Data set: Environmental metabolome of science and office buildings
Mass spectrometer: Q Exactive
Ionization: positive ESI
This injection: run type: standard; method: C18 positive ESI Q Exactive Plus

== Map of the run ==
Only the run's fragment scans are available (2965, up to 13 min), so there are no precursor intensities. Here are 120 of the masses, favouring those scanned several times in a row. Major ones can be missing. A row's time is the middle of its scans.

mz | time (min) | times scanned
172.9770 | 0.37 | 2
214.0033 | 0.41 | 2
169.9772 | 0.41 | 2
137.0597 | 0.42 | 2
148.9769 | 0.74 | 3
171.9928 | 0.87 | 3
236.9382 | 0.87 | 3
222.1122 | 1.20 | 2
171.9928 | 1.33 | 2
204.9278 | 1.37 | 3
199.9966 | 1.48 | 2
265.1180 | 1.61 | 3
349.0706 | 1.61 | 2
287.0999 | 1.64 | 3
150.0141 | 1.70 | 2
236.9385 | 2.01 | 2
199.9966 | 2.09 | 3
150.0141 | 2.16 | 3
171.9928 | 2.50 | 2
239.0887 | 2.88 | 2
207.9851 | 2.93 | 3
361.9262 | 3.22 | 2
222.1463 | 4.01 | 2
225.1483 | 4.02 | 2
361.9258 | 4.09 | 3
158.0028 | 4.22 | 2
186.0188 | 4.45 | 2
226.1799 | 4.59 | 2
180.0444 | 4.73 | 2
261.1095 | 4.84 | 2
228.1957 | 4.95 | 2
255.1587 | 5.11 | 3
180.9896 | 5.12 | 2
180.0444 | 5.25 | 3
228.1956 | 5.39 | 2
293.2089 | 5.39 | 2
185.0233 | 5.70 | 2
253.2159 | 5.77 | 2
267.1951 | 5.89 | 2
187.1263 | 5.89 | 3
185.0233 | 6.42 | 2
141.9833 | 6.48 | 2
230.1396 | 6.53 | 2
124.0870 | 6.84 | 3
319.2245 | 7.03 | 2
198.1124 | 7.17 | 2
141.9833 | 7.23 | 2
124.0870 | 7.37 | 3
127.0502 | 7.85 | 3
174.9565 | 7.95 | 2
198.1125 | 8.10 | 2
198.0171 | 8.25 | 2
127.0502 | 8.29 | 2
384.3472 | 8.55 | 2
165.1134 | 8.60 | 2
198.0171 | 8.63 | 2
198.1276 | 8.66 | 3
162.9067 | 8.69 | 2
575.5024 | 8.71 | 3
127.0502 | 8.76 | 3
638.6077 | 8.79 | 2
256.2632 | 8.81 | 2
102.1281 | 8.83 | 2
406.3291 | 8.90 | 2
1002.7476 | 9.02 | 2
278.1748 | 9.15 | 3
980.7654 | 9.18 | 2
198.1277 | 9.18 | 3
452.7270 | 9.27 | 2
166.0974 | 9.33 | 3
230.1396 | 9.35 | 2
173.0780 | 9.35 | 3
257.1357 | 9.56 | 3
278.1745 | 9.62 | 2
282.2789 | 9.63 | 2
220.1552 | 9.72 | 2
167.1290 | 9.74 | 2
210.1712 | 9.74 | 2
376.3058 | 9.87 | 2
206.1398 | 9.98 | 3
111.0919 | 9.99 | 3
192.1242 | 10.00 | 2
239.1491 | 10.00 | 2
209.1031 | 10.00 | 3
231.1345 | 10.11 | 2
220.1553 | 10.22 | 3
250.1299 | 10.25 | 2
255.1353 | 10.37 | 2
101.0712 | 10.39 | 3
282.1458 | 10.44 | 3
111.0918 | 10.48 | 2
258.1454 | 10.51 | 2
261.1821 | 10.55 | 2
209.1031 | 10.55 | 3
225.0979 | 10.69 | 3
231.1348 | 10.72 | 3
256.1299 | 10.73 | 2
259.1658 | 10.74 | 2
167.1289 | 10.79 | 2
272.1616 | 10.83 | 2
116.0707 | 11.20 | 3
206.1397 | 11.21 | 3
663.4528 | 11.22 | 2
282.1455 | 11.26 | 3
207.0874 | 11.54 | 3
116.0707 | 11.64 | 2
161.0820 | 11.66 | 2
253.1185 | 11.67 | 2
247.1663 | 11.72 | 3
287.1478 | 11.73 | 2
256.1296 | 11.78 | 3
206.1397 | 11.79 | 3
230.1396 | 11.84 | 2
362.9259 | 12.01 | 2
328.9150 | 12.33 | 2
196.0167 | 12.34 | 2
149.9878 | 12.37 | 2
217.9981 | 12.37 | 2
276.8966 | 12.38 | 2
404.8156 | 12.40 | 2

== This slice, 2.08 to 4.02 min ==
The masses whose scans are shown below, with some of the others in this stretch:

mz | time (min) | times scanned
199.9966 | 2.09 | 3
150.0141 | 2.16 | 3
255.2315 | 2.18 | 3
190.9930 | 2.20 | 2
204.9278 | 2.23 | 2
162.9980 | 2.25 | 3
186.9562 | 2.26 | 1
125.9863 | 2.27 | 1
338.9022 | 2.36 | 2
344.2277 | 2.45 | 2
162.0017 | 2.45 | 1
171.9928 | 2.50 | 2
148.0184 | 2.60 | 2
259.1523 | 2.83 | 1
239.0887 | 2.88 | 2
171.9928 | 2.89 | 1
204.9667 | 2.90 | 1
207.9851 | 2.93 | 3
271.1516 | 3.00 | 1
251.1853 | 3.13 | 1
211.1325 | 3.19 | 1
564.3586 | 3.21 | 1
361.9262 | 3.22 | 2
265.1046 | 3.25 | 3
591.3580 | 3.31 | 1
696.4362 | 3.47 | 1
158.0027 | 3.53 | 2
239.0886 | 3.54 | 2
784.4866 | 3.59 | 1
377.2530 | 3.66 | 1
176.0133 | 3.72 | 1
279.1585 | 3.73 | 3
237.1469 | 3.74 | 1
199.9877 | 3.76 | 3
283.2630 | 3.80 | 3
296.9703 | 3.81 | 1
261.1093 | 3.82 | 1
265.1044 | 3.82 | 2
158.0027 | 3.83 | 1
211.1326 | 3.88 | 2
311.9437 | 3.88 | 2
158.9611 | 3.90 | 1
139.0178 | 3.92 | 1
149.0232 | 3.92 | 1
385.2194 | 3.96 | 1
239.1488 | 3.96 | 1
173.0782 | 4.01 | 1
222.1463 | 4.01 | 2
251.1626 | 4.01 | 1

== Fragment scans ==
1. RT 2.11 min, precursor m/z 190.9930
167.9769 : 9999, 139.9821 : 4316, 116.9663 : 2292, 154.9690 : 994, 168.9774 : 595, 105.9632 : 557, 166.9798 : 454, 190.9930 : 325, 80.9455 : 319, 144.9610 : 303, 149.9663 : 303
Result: Likely inorganic or metal-containing ion. Estimated probability 0.80.

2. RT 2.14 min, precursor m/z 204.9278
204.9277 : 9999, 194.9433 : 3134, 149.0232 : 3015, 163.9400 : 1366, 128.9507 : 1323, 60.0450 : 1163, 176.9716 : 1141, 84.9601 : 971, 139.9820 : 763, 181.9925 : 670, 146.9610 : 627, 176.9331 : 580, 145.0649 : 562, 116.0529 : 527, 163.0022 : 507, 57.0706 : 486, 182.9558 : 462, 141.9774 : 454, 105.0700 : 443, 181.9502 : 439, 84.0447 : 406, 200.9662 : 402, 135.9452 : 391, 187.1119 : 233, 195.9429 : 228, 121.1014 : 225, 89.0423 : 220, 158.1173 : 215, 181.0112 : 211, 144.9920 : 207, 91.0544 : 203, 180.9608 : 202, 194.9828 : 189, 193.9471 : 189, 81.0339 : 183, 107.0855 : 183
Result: Mass differences fit CO to 176.9331.

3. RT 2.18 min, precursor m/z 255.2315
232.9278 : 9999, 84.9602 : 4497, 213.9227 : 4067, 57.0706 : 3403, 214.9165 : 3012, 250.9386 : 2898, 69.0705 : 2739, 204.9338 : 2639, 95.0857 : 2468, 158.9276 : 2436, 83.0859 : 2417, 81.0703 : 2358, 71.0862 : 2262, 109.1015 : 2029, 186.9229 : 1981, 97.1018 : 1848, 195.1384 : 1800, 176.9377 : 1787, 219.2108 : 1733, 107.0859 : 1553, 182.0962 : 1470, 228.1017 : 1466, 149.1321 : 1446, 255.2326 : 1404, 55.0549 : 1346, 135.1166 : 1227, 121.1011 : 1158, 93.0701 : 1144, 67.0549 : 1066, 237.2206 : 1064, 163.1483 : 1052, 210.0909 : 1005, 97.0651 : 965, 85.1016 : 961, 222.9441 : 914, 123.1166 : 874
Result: Assigned product ions: 95.0857 C7H11+, 69.0705 C5H9+, 57.0706 C4H9+. Composition C16H31O2+; not identified further. Some main peaks are unassigned, so the spectrum may be mixed.

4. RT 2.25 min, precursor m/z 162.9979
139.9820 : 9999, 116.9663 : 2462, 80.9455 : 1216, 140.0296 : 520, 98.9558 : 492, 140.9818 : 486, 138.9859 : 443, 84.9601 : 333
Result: Likely inorganic or metal-containing ion. Estimated probability 0.80.

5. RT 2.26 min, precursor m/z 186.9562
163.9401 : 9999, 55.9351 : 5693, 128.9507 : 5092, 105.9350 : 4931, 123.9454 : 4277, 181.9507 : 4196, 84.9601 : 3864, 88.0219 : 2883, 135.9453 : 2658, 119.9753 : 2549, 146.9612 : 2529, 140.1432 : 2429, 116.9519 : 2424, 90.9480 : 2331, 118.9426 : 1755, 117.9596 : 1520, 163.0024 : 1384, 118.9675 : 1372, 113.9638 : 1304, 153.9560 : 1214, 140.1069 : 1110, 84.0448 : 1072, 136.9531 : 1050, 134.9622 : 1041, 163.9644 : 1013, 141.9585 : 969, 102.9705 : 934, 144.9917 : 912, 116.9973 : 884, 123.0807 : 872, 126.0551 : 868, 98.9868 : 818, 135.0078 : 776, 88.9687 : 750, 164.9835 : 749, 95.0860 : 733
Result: Likely inorganic or metal-containing ion. Estimated probability 0.80.

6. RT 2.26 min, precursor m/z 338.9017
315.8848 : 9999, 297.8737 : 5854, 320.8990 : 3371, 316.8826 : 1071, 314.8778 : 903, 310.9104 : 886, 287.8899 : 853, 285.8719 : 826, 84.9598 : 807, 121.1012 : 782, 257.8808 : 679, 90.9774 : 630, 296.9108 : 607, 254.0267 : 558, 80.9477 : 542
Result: Likely inorganic or metal-containing ion. Estimated probability 0.80.

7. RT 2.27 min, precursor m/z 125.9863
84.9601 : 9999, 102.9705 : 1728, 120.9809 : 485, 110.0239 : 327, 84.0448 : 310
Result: Reads as calcium adduct ion (CaC3H4NO2+). Estimated probability 0.65.

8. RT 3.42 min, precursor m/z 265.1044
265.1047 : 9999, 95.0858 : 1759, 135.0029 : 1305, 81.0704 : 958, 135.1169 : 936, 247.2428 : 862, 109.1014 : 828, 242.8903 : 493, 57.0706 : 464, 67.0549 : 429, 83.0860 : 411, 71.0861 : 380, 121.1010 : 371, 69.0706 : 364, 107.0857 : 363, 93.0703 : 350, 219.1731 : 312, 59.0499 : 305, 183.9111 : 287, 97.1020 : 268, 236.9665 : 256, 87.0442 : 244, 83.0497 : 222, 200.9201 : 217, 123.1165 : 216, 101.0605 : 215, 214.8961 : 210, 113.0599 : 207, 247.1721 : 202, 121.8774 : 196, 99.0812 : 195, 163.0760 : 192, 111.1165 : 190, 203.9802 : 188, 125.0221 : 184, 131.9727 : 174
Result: Composition C12H18NaO5+; not identified further. This ion alone may not settle the call. Estimated probability 0.92.

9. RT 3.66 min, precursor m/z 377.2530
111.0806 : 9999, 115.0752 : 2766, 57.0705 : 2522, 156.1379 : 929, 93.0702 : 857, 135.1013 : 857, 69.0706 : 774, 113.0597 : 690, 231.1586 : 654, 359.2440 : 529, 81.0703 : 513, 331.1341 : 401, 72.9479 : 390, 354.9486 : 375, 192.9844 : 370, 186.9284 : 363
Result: Ion formula probably C19H37O7+. This ion alone may not settle the call. Estimated probability 0.74.

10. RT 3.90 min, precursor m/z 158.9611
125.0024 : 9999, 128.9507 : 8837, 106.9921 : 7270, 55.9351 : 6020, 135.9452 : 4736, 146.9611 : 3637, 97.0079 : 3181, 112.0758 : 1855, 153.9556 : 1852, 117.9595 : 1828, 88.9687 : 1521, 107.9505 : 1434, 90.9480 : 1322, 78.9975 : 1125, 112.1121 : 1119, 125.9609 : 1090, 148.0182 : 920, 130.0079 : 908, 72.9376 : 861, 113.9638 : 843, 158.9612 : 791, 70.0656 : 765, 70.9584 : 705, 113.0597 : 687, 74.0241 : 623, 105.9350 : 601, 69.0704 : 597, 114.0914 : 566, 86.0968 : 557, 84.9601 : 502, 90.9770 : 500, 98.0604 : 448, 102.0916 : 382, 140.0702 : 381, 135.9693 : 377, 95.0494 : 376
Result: Reads as iron adduct ion (FeC3H5NO3+). Estimated probability 0.95.

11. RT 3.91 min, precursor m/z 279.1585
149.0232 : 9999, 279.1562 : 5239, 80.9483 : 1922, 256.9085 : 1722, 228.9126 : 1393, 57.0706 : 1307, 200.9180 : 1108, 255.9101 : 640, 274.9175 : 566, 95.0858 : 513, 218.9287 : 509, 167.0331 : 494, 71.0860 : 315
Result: Candidate ion formulas, none certain: C16H23O4+ 0.17. By mass alone: 95.0858 C7H11+, 57.0706 C4H9+.

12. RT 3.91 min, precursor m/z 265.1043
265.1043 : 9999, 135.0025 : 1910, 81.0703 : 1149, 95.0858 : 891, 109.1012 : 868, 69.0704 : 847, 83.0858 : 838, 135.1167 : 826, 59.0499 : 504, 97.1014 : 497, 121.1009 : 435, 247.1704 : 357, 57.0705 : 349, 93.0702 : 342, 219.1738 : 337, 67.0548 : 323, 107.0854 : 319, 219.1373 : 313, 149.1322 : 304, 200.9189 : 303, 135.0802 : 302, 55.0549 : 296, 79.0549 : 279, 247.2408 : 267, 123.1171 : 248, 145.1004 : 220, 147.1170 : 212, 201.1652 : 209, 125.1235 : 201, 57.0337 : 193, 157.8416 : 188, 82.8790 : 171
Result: By mass alone: 109.1012 C8H13+, 95.0858 C7H11+, 83.0858 C6H11+, 81.0703 C6H9+, 69.0704 C5H9+.

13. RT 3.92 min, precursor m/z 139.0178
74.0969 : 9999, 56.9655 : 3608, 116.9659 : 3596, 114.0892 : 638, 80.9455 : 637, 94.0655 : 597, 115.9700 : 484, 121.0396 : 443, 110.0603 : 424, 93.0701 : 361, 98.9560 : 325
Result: Unassigned.

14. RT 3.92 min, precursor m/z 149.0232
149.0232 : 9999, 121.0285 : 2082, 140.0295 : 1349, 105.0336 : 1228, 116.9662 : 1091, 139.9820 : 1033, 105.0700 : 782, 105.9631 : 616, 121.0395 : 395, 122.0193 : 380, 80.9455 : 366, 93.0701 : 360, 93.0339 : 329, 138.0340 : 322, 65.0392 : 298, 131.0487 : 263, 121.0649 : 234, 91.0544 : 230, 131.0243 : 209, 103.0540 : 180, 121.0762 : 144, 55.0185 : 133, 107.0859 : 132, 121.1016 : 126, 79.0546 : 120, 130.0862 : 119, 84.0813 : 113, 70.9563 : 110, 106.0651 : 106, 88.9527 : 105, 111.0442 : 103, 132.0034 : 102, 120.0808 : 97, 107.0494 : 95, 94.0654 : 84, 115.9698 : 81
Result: Assigned ions: 121.0285 C7H5O2+, 105.0336 C7H5O+, 93.0339 C6H5O+, 65.0392 C5H5+. Composition C8H5O3+; not identified further.

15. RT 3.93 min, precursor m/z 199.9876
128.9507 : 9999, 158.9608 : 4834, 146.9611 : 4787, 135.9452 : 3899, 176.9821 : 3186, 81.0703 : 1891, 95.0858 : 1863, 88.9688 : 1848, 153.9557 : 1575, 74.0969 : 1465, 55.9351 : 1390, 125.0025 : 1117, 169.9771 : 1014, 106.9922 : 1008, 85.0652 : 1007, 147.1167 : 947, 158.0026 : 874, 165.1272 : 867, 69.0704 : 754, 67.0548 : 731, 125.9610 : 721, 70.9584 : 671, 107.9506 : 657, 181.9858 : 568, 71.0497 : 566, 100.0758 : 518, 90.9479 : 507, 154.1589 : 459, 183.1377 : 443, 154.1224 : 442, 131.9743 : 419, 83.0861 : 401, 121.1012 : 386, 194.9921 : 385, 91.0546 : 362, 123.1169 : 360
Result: Likely inorganic or metal-containing ion. Estimated probability 0.80.

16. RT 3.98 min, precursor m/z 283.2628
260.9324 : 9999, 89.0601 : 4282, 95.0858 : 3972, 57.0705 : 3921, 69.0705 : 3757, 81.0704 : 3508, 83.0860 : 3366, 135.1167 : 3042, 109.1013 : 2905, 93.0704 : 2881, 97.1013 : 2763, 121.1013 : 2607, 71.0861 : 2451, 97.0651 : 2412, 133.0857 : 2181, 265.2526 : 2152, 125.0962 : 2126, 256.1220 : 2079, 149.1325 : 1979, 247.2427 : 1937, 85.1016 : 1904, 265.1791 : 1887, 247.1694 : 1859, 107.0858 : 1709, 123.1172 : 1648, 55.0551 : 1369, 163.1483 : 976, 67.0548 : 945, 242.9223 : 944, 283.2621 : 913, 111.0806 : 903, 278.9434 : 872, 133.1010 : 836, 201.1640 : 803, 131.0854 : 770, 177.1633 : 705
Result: Peaks explained: 95.0858 C7H11+, 57.0705 C4H9+. Composition C18H35O2+; not identified further. Estimated probability 1.00. Class: Fatty Acyls.

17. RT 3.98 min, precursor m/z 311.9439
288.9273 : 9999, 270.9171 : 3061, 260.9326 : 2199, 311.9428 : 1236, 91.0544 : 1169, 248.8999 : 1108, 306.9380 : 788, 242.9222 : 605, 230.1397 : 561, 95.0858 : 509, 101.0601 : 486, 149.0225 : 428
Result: Likely inorganic or metal-containing ion. Estimated probability 0.80.

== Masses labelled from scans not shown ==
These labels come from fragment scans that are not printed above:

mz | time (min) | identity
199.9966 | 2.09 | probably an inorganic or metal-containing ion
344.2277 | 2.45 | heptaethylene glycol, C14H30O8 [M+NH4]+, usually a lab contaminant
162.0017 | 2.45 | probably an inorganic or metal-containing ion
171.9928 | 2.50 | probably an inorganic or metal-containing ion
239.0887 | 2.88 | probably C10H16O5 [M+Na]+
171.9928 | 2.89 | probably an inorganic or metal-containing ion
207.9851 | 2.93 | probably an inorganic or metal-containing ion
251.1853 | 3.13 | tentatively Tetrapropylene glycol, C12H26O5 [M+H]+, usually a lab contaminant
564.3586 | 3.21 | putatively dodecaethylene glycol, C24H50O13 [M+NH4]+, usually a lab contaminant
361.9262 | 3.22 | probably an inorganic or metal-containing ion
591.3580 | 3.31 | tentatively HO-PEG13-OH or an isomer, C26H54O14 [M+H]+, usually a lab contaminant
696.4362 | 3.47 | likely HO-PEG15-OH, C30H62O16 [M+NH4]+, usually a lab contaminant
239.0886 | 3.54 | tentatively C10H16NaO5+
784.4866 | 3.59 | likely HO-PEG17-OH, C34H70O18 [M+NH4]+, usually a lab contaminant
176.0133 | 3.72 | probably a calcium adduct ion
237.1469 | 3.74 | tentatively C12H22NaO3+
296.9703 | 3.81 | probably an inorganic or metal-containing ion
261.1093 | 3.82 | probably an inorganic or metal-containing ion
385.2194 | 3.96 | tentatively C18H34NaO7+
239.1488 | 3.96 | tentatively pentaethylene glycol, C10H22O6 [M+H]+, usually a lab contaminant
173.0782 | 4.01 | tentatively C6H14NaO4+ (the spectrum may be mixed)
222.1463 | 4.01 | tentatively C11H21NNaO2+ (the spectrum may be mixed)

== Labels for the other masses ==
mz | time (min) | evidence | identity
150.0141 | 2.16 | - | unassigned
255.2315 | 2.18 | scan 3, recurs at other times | probably C16H31O2+ (the spectrum may be mixed) (perhaps background, or a peak's tail)
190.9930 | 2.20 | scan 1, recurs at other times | probably an inorganic or metal-containing ion (perhaps background, or a peak's tail)
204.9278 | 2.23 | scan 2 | unassigned
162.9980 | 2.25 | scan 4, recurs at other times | probably an inorganic or metal-containing ion (perhaps background, or a peak's tail)
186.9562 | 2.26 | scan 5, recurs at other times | probably an inorganic or metal-containing ion (perhaps background, or a peak's tail)
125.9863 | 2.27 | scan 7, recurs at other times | probably a calcium adduct ion (perhaps background, or a peak's tail)
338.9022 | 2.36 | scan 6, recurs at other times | probably an inorganic or metal-containing ion (perhaps background, or a peak's tail)
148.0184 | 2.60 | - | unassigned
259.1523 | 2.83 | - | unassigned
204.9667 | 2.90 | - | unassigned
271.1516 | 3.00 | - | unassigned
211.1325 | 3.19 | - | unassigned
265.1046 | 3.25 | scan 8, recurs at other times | probably C12H18NaO5+ (perhaps background, or a peak's tail)
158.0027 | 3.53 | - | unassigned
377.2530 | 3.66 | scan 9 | tentatively C19H37O7+
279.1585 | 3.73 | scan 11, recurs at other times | unassigned (perhaps background, or a peak's tail)
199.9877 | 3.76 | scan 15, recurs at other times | probably an inorganic or metal-containing ion (perhaps background, or a peak's tail)
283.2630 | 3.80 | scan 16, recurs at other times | C18H35O2+ (perhaps background, or a peak's tail)
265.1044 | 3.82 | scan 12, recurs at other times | unassigned (perhaps background, or a peak's tail)
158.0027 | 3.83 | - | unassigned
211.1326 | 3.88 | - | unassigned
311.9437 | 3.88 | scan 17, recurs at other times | probably an inorganic or metal-containing ion (perhaps background, or a peak's tail)
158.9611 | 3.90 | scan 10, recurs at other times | probably an iron adduct ion (perhaps background, or a peak's tail)
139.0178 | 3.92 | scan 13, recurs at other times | unassigned (perhaps background, or a peak's tail)
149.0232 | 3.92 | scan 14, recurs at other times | probably C8H5O3+ (perhaps background, or a peak's tail)
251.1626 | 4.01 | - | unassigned